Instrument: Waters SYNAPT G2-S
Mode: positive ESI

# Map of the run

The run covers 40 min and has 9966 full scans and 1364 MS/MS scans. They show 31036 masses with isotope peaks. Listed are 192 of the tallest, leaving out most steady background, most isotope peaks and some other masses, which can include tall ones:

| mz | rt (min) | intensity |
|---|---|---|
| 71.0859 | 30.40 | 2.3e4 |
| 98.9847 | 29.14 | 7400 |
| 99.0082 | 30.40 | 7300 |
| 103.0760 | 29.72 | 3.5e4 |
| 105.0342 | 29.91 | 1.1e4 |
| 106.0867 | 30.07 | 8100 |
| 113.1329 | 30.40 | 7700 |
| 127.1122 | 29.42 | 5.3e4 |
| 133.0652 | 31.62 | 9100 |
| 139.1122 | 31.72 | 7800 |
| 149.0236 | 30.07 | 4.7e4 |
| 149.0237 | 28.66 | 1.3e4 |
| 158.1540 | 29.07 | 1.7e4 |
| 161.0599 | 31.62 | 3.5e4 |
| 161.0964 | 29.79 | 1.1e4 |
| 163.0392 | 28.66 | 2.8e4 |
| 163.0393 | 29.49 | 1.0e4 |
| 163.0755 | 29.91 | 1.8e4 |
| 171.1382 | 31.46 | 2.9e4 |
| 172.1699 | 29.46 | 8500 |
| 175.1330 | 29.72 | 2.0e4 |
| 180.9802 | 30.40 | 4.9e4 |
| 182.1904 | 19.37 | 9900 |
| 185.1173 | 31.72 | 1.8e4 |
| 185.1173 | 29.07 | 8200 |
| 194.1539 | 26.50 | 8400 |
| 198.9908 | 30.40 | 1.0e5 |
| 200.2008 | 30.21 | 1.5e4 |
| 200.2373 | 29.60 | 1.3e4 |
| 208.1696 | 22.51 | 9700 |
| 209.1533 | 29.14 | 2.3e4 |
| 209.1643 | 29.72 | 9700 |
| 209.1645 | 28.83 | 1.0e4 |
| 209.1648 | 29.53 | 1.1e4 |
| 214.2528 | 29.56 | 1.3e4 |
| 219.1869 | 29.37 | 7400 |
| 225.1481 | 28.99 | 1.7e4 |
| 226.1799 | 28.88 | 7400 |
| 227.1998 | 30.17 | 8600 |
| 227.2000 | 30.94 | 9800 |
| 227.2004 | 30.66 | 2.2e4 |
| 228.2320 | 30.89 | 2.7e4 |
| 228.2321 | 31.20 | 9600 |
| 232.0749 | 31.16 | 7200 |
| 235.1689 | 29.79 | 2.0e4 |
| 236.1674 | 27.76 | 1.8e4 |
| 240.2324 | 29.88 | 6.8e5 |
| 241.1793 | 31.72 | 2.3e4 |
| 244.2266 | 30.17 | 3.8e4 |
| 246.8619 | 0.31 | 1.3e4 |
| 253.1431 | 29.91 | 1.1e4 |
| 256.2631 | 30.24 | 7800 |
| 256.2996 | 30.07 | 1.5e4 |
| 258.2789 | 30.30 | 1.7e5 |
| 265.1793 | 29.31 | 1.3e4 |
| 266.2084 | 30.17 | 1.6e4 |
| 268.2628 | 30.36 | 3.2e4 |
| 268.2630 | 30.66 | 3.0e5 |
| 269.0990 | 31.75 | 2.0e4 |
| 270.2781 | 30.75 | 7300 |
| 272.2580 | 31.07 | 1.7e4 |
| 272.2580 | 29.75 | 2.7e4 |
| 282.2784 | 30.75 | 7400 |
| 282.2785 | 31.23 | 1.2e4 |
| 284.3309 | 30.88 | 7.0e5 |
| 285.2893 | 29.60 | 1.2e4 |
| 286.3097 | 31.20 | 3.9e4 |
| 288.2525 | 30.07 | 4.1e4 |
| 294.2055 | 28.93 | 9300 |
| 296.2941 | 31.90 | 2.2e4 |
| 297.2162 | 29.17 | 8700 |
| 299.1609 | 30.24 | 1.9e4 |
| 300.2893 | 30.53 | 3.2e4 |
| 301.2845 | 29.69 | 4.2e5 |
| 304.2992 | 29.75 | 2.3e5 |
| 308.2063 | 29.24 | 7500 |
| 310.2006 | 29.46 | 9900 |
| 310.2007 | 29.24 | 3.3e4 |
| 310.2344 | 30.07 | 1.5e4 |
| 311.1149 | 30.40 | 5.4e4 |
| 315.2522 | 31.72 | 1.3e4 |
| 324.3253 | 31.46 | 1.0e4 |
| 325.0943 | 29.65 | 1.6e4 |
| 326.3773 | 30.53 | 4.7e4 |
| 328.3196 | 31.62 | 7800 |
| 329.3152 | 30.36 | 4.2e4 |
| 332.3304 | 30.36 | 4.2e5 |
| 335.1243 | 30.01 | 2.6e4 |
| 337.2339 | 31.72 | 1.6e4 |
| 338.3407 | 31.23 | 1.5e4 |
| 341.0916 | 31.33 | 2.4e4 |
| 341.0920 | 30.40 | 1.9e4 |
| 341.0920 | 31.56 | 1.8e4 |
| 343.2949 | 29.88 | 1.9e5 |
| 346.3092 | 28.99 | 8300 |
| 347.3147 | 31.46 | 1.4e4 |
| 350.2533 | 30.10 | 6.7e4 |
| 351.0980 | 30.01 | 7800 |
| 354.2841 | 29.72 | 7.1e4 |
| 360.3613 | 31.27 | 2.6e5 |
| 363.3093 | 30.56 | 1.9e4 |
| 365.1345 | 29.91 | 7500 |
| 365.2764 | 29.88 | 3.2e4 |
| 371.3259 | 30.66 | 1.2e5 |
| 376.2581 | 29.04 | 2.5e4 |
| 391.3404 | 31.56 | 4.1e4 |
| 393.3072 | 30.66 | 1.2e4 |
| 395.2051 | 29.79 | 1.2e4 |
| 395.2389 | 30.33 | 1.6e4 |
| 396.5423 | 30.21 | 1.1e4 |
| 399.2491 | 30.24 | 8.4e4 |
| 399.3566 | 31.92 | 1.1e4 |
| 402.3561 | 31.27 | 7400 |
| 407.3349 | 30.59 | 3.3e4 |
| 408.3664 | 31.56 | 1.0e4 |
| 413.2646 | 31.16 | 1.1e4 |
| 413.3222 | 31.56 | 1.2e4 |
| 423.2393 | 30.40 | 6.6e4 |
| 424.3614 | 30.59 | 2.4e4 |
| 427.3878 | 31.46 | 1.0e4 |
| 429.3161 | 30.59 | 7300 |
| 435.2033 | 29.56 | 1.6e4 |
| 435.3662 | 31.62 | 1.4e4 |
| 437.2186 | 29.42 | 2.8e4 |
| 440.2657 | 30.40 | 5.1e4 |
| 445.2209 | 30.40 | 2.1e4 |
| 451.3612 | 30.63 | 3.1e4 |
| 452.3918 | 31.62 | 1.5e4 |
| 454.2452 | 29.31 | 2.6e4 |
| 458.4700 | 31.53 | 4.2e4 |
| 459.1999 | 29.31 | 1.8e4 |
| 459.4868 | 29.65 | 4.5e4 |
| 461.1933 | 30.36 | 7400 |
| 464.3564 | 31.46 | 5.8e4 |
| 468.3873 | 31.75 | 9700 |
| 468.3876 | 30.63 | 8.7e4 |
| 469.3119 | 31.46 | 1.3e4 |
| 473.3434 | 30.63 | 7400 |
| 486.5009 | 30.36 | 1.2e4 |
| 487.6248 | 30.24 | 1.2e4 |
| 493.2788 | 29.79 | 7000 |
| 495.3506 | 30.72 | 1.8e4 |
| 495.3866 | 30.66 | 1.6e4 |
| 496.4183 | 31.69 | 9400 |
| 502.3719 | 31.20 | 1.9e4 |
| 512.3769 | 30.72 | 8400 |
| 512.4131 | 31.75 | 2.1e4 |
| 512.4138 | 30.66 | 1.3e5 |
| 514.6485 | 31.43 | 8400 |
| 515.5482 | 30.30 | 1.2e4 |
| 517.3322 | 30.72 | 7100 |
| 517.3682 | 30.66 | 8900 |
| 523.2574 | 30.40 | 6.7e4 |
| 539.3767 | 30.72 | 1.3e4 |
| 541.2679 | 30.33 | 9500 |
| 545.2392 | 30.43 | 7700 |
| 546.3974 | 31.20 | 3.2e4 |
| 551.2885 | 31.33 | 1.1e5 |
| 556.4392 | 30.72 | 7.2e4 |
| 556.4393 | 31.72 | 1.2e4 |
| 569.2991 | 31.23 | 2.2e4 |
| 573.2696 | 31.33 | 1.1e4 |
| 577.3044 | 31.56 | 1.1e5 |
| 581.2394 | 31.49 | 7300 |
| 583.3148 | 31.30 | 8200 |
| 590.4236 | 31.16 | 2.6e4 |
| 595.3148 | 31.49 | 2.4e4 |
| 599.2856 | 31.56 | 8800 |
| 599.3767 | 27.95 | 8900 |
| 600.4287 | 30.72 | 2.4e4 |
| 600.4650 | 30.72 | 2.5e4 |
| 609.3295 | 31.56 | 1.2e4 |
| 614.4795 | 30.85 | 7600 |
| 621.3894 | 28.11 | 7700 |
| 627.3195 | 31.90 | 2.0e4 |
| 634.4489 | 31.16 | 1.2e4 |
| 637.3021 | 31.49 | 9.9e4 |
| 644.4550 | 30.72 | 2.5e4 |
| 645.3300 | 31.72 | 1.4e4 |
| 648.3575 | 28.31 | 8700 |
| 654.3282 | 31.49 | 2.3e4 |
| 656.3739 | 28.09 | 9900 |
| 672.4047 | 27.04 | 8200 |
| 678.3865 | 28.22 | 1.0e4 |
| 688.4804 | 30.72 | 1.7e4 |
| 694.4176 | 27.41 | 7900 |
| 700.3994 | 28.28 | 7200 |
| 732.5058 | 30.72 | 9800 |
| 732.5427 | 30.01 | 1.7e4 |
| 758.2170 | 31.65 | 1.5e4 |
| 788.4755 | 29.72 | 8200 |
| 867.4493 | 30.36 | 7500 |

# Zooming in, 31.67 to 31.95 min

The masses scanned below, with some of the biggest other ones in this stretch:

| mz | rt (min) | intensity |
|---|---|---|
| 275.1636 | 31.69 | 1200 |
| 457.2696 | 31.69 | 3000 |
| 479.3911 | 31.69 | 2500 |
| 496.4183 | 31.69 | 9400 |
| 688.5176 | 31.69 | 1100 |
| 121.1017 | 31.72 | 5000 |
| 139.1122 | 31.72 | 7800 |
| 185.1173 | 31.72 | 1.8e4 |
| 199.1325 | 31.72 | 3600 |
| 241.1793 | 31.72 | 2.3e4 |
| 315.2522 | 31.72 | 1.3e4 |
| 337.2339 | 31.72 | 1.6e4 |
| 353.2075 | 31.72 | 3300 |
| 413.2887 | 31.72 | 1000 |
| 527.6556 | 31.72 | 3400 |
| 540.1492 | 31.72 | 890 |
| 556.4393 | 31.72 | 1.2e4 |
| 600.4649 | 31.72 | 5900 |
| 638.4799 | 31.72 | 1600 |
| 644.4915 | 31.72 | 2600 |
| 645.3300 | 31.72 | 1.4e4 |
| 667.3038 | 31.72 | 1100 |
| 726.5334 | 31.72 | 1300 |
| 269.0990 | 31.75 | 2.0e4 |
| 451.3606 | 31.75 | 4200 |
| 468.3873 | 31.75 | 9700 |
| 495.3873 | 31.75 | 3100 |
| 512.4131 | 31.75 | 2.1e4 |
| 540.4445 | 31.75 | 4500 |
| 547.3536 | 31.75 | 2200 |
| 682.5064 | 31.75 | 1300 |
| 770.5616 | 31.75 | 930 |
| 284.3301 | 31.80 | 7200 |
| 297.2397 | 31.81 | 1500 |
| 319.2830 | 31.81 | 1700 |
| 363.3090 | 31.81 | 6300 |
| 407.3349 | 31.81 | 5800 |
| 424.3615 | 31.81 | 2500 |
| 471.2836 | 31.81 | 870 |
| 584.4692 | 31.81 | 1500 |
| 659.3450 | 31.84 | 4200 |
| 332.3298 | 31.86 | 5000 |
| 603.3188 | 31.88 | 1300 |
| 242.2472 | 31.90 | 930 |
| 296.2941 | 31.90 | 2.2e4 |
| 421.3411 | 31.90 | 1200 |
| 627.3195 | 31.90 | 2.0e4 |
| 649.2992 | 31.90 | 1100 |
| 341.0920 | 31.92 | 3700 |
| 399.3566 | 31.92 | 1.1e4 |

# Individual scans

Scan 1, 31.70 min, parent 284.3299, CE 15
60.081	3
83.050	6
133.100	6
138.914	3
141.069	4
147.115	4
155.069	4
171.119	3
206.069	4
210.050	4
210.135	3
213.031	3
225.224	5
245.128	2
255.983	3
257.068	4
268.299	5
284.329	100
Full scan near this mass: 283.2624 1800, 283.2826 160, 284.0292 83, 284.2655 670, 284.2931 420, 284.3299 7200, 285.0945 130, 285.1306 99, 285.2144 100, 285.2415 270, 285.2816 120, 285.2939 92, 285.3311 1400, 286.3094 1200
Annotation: Small ions: 60.081 C3H10N+. No confident formula. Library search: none.

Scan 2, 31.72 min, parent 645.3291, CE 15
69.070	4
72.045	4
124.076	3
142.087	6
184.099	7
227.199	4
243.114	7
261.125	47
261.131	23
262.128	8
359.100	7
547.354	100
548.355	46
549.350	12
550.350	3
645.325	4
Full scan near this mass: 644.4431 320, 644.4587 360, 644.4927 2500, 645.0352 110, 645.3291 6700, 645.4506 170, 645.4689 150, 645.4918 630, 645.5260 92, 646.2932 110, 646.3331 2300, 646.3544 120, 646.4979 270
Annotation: Mass differences fit H3PO4 to 547.354. Small ions: 142.087 C7H12NO2+. No confident formula. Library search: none.

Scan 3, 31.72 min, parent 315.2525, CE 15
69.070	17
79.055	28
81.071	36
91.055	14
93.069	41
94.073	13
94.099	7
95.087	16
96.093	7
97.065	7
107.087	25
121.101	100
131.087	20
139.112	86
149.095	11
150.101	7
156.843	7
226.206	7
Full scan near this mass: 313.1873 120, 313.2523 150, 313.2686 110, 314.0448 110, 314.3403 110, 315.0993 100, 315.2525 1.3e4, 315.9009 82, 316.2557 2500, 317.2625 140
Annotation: Composition C18H35O4+; not identified further. Confidence 0.98.
Assigned peaks: 149.095 = C10H13O+ | 139.112 = C9H15O+ | 121.101 = C9H13+ | 97.065 = C6H9O+ | 95.087 = C7H11+ | 93.069 = C7H9+ | 91.055 = C7H7+ | 81.071 = C6H9+ | 79.055 = C6H7+ | 69.070 = C5H9+
Candidates for C18H34O4 [M+H]+, with the chance of each: Dibutyl sebacate, CCCCOC(=O)CCCCCCCCC(=O)OCCCC: 0.24 | something else: 0.76

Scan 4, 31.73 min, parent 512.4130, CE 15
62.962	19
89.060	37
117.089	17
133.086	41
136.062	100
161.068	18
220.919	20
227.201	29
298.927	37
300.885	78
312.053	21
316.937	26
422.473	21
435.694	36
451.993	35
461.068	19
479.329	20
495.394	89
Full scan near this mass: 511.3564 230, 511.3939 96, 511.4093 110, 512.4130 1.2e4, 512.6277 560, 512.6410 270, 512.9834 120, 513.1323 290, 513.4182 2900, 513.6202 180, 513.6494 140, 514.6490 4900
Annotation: Tentative composition C26H58NO8+. This spectrum alone may not be enough to confirm it. Much of the strong signal is not assigned to this ion.

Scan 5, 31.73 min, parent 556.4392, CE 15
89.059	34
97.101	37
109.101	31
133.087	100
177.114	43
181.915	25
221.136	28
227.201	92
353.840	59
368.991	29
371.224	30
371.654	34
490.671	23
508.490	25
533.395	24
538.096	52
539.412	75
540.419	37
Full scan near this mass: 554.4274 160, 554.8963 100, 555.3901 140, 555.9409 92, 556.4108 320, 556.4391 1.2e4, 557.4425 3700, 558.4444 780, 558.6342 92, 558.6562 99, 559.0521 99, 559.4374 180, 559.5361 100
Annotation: Tentative composition C28H62NO9+.

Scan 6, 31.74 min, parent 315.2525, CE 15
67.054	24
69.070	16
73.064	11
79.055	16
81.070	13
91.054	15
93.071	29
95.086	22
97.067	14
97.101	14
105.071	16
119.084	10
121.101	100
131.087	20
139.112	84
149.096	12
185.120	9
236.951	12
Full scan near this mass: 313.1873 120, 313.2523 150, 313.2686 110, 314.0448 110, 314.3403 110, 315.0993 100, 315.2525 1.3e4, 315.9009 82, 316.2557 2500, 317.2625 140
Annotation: Formula C18H34O4, ion [M+H]+. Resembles Dibutyl sebacate (CCCCOC(=O)CCCCCCCCC(=O)OCCCC) but not peak for peak; possibly an isomer.
Assigned peaks: 149.096 = C10H13O+ | 139.112 = C9H15O+ | 131.087 = C10H11+ | 121.101 = C9H13+ | 97.101 = C7H13+ | 95.086 = C7H11+ | 93.071 = C7H9+ | 91.054 = C7H7+ | 81.070 = C6H9+ | 79.055 = C6H7+ | 73.064 = C4H9O+ | 69.070 = C5H9+ | 67.054 = C5H7+

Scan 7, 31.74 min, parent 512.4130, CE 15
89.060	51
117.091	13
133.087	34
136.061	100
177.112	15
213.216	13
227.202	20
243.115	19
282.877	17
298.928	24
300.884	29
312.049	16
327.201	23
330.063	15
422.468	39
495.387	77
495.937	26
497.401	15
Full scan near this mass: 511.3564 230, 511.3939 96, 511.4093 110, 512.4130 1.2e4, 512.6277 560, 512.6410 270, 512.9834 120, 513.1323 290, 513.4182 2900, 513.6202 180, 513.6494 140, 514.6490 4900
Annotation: Tentative composition C26H58NO8+. Confidence 0.57.
Assigned peaks: 495.387 = C26H55O8+ loss of NH3 | 327.201 = C14H31O8+ | 227.202 = C14H27O2+ | 177.112 = C8H17O4+ | 133.087 = C6H13O3+ | 117.091 = C6H13O2+ | 89.060 = C4H9O2+

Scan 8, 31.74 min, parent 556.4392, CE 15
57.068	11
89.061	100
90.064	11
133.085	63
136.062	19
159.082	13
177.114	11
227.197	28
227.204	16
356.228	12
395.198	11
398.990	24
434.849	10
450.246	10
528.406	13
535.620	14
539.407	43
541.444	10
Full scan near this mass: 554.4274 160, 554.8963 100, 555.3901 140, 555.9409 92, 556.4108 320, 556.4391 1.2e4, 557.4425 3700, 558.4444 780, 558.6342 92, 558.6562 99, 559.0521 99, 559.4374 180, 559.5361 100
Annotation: Tentative composition C28H62NO9+. Confidence 0.52.
Assigned peaks: 539.407 = C28H59O9+ loss of NH3 | 356.228 = C15H34NO8+ | 227.197 = C14H27O2+ | 133.085 = C6H13O3+ | 89.061 = C4H9O2+ | 57.068 = C4H9+
Candidates for C28H58O9 [M+NH4]+, with the chance of each: Octaethylene glycol monododecyl ether, CCCCCCCCCCCCOCCOCCOCCOCCOCCOCCOCCOCCO: 0.50 | something else: 0.50

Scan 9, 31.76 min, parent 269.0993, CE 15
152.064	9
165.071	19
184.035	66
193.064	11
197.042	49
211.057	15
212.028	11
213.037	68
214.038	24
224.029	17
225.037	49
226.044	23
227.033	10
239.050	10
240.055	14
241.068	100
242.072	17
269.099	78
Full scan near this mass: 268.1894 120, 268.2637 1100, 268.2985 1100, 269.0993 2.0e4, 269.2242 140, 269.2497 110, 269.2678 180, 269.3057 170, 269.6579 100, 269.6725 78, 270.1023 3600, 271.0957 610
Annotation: Tentative composition C17H17OS+. This spectrum alone may not be enough to confirm it. Confidence 0.73.
Assigned peaks: 269.099 = precursor | 241.068 = C15H13OS+ loss of C2H4 | 239.050 = C15H11OS+ loss of C2H6 | 225.037 = C14H9OS+ loss of C3H8 | 213.037 = C13H9OS+ loss of C4H8 | 211.057 = C14H11S+ loss of C3H6O | 197.042 = C13H9S+ loss of C4H8O | 193.064 = C14H9O+ loss of C3H8S
Candidates for C17H16OS [M+H]+, with the chance of each: 2,4-Diethyl-thioxanthen-9-one, CCc1cc(CC)c2sc3ccccc3c(=O)c2c1: 0.48 | something else: 0.52

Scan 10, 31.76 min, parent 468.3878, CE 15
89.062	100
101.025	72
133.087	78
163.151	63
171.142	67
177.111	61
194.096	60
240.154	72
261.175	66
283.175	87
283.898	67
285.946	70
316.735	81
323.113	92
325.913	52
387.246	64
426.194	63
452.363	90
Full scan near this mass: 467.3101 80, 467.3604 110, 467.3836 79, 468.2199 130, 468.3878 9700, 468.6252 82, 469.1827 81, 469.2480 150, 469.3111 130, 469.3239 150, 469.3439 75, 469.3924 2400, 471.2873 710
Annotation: Tentative composition C24H54NO7+. This spectrum alone may not be enough to confirm it. Much of the strong signal is not assigned to this ion.

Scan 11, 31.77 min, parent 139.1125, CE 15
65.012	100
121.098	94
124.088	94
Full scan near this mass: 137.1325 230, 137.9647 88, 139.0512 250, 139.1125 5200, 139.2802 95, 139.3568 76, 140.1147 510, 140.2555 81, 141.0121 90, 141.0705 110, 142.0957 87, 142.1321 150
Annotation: Elutes with scan 6, which has this ion among its fragments, so it may be a piece formed before the scan. Without that clue: Composition C9H15O+; not identified further. Possibly formed in the source. Much of the strong signal is not assigned to this ion.

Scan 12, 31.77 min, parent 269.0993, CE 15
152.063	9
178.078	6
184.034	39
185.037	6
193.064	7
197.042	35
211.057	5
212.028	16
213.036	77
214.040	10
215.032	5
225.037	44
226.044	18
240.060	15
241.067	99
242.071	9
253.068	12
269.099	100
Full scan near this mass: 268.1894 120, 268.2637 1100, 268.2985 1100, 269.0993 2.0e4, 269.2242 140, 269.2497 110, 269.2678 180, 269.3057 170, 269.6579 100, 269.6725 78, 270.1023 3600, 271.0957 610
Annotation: Tentative composition C17H17OS+. This spectrum alone may not be enough to confirm it. Confidence 0.69.
Assigned peaks: 269.099 = precursor | 253.068 = C16H13OS+ loss of CH4 | 241.067 = C15H13OS+ loss of C2H4 | 225.037 = C14H9OS+ loss of C3H8 | 213.036 = C13H9OS+ loss of C4H8 | 211.057 = C14H11S+ loss of C3H6O | 197.042 = C13H9S+ loss of C4H8O | 193.064 = C14H9O+ loss of C3H8S
Candidates for C17H16OS [M+H]+, with the chance of each: 2,4-Diethyl-thioxanthen-9-one, CCc1cc(CC)c2sc3ccccc3c(=O)c2c1: 0.48 | something else: 0.52

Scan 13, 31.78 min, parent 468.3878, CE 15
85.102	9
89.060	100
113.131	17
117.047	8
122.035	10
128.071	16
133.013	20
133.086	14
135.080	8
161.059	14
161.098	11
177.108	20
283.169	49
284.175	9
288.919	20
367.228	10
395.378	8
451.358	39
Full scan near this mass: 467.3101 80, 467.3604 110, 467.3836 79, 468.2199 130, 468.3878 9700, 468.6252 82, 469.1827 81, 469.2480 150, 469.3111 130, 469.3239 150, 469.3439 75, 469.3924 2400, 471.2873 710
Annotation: Tentative composition C24H54NO7+. This spectrum alone may not be enough to confirm it. Confidence 0.84.
Assigned peaks: 451.358 = C24H51O7+ loss of NH3 | 135.080 = C9H11O+ | 133.013 = C4H5O5+ | 113.131 = C8H17+ | 85.102 = C6H13+
Candidates for C24H50O7 [M+NH4]+, with the chance of each: CCCCCCCCCCOCC(C)OCC(C)OCCOCCOCCOCCO (in silico): 0.11 | something else: 0.89

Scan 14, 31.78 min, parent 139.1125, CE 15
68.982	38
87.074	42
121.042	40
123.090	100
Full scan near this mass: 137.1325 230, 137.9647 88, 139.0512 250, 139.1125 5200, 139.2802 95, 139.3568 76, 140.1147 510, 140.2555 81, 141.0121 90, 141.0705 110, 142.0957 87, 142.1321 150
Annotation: Comes out with scan 6, whose fragments include this mass, so it may be a piece broken off in the ion source. Going by this scan only: Composition C9H15O+; not identified further. Possibly formed in the source. Much of the strong signal is not assigned to this ion.

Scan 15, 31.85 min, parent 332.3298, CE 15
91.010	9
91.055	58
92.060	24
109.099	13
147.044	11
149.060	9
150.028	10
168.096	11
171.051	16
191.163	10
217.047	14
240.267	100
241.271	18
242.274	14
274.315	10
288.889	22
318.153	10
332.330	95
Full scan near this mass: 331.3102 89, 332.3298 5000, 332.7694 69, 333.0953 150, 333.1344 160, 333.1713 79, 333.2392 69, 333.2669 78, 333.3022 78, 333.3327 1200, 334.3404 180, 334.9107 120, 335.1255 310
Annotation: [M]+ of C23H42N; a weak lead is Benzyl-dimethyl-tetradecylammonium, CCCCCCCCCCCCCC[N+](C)(C)Cc1ccccc1 or something close to it. Confidence 0.62.
Assigned peaks: 332.330 = precursor | 240.267 = C16H34N+ loss of C7H8 | 109.099 = C8H13+ | 91.055 = C7H7+

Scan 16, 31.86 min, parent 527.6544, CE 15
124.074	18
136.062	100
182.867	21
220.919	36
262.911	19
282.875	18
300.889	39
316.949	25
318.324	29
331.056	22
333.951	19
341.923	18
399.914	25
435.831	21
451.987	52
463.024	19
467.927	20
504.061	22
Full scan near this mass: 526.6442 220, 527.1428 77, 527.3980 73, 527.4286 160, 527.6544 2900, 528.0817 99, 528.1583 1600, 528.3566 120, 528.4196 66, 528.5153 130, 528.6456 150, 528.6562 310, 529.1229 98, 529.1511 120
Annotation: Likely multiply charged ion. Another ion of the same compound would help confirm this. Confidence 0.90.

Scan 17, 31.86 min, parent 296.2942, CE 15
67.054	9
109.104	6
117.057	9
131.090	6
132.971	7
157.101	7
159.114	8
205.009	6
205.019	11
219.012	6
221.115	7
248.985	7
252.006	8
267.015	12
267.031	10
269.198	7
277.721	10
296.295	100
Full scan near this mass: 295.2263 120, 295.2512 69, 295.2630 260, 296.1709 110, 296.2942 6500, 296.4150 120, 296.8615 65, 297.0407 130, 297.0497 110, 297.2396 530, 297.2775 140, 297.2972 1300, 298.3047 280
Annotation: Tentative composition C19H38NO+. This spectrum alone may not be enough to confirm it.

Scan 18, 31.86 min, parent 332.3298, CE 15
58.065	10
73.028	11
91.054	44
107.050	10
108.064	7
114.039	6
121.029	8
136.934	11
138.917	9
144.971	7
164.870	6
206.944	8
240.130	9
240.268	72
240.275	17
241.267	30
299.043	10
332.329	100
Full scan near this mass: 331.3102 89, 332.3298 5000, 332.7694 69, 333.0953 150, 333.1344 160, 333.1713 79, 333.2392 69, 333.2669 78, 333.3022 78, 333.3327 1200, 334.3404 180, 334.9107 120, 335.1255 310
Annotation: [M]+ of C23H42N; a weak lead is Benzyl-dimethyl-tetradecylammonium, CCCCCCCCCCCCCC[N+](C)(C)Cc1ccccc1 or something close to it. Confidence 0.62.
Assigned peaks: 332.329 = precursor | 240.268 = C16H34N+ loss of C7H8 | 91.054 = C7H7+ | 58.065 = C3H8N+

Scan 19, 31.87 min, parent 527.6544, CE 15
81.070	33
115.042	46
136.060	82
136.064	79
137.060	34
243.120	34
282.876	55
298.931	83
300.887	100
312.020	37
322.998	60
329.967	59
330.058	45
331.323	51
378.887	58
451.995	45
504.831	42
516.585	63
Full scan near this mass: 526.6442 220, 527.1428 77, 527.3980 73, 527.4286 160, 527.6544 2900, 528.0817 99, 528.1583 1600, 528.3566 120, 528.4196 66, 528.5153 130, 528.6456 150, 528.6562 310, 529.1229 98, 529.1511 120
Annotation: Likely multiply charged ion. Another ion of the same compound would help confirm this. Confidence 0.90.

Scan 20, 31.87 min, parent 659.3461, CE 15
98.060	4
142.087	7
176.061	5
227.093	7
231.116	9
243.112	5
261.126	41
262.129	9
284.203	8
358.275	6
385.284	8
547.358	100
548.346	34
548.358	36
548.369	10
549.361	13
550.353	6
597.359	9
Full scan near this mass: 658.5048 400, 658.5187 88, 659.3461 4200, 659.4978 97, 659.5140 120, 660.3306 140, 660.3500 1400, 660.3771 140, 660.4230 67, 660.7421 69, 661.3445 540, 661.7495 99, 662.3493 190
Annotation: Small ions: 142.087 C7H12NO2+. Formula candidates: C40H48N2NaO5+ 0.20. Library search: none.

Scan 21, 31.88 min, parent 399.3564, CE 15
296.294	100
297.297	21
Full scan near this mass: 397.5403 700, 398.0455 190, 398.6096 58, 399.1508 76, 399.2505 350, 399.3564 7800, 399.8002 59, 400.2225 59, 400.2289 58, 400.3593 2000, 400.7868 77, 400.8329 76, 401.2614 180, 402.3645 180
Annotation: Formula candidates: C23H47N2O3+ 0.18. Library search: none.

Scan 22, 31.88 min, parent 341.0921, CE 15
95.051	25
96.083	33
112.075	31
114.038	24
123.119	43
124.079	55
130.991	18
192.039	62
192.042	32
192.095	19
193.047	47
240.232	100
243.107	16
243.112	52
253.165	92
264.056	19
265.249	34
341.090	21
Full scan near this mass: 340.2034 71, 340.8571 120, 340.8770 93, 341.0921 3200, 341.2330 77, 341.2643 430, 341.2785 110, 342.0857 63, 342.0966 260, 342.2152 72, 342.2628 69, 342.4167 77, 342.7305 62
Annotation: Small ions: 95.051 C6H7O+. No confident formula. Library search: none.

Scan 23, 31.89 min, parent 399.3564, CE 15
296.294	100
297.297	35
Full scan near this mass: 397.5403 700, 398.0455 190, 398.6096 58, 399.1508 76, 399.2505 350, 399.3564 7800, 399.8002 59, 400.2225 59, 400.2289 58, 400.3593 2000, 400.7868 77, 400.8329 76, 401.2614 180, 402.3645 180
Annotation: Likely pendecamaine, CCCCCCCCCCCCCCCC(=O)NCCC[N+](C)(C)CC(=O)[O-] or a close isomer (C23H46N2O3, [M+H]+). Confidence 0.80.
Assigned peaks: 296.294 = C19H38NO+

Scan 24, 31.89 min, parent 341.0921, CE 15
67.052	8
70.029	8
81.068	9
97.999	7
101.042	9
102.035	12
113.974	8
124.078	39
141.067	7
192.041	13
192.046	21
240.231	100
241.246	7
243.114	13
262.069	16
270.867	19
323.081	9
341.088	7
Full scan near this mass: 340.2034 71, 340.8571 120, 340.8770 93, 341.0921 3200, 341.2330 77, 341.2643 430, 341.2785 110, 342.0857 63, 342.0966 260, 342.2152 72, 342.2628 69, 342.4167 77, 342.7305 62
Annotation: Mass differences fit H3PO4 to 243.114. Small ions: 70.029 C3H4NO+. No confident formula. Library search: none.

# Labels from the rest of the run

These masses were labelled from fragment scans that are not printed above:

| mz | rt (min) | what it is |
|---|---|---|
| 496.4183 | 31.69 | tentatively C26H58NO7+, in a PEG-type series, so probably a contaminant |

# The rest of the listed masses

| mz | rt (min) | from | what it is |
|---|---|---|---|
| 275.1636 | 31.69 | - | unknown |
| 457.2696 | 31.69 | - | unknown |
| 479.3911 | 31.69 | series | likely an ethoxylated polymer, one of a series 44.026 Da apart in neutral mass |
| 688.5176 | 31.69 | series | likely an ethoxylated polymer, one of a series 44.026 Da apart in neutral mass |
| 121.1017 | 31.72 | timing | probably an in-source fragment of the molecule that gives 315.2522 (tentatively Dibutyl sebacate or an isomer), usually a lab contaminant |
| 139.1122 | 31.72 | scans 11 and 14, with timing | C9H15O+, probably an in-source fragment of the molecule that gives 315.2522 (tentatively Dibutyl sebacate or an isomer), usually a lab contaminant |
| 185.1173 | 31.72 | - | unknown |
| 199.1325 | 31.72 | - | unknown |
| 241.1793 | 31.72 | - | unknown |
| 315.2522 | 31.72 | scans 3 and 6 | tentatively Dibutyl sebacate or an isomer, C18H34O4 [M+H]+, usually a lab contaminant |
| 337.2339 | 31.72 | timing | probably [M+Na]+ of the molecule that gives 315.2522 (tentatively Dibutyl sebacate or an isomer), usually a lab contaminant |
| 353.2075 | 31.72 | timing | probably [M+K]+ of the molecule that gives 315.2522 (tentatively Dibutyl sebacate or an isomer), usually a lab contaminant |
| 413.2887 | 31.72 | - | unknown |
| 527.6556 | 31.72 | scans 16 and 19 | probably a multiply charged ion |
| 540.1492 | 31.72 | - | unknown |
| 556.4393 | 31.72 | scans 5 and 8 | tentatively C28H62NO9+, in a PEG-type series, so probably a contaminant |
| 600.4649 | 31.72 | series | likely an ethoxylated polymer, one of a series 44.026 Da apart in neutral mass |
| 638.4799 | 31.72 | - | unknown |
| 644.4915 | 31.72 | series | likely an ethoxylated polymer, one of a series 44.026 Da apart in neutral mass |
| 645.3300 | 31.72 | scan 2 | unknown |
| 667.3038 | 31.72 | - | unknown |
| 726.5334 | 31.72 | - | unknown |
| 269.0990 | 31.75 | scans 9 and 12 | tentatively C17H17OS+ |
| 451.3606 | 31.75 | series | likely an ethoxylated polymer, one of a series 44.026 Da apart in neutral mass |
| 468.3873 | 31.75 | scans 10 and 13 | tentatively C24H54NO7+ (the spectrum may be mixed), in a PEG-type series, so probably a contaminant |
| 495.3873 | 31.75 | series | likely an ethoxylated polymer, one of a series 44.026 Da apart in neutral mass |
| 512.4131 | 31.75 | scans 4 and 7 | tentatively C26H58NO8+ (the spectrum may be mixed), in a PEG-type series, so probably a contaminant |
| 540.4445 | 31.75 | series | likely an ethoxylated polymer, one of a series 44.026 Da apart in neutral mass |
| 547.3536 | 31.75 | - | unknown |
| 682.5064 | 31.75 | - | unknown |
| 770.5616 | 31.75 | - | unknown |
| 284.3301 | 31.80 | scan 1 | unknown |
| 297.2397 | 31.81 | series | likely an ethoxylated polymer, one of a series 44.026 Da apart in neutral mass |
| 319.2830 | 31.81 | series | likely an ethoxylated polymer, one of a series 44.026 Da apart in neutral mass |
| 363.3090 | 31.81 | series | likely an ethoxylated polymer, one of a series 44.026 Da apart in neutral mass |
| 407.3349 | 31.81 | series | likely an ethoxylated polymer, one of a series 44.026 Da apart in neutral mass |
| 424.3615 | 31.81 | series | likely an ethoxylated polymer, one of a series 44.026 Da apart in neutral mass |
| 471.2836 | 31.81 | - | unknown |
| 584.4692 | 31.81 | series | likely an ethoxylated polymer, one of a series 44.026 Da apart in neutral mass |
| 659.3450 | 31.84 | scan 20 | unknown |
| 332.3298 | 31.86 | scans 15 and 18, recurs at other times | tentatively Benzyl-dimethyl-tetradecylammonium or an isomer, C23H42N [M]+, usually a lab contaminant (perhaps background, or a peak's tail) |
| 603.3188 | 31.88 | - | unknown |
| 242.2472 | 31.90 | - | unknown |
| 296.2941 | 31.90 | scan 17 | tentatively C19H38NO+ |
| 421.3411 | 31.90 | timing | probably [M+Na]+ of the molecule that gives 399.3566 (likely pendecamaine or an isomer), usually a lab contaminant |
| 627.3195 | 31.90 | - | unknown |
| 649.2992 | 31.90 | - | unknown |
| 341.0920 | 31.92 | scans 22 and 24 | unknown |
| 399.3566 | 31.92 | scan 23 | likely pendecamaine or an isomer, C23H46N2O3 [M+H]+, usually a lab contaminant |

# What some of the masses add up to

- At 31.72 min, 5 masses probably come from one molecule, tentatively Dibutyl sebacate or an isomer (C18H34O4), usually a lab contaminant: 315.2522 [M+H]+, 337.2339 [M+Na]+, 353.2075 [M+K]+, 121.1017 fragment and 139.1122 fragment.
- At 31.92 min, 2 masses probably come from one molecule, likely pendecamaine or an isomer (C23H46N2O3), usually a lab contaminant: 399.3566 [M+H]+ and 421.3411 [M+Na]+.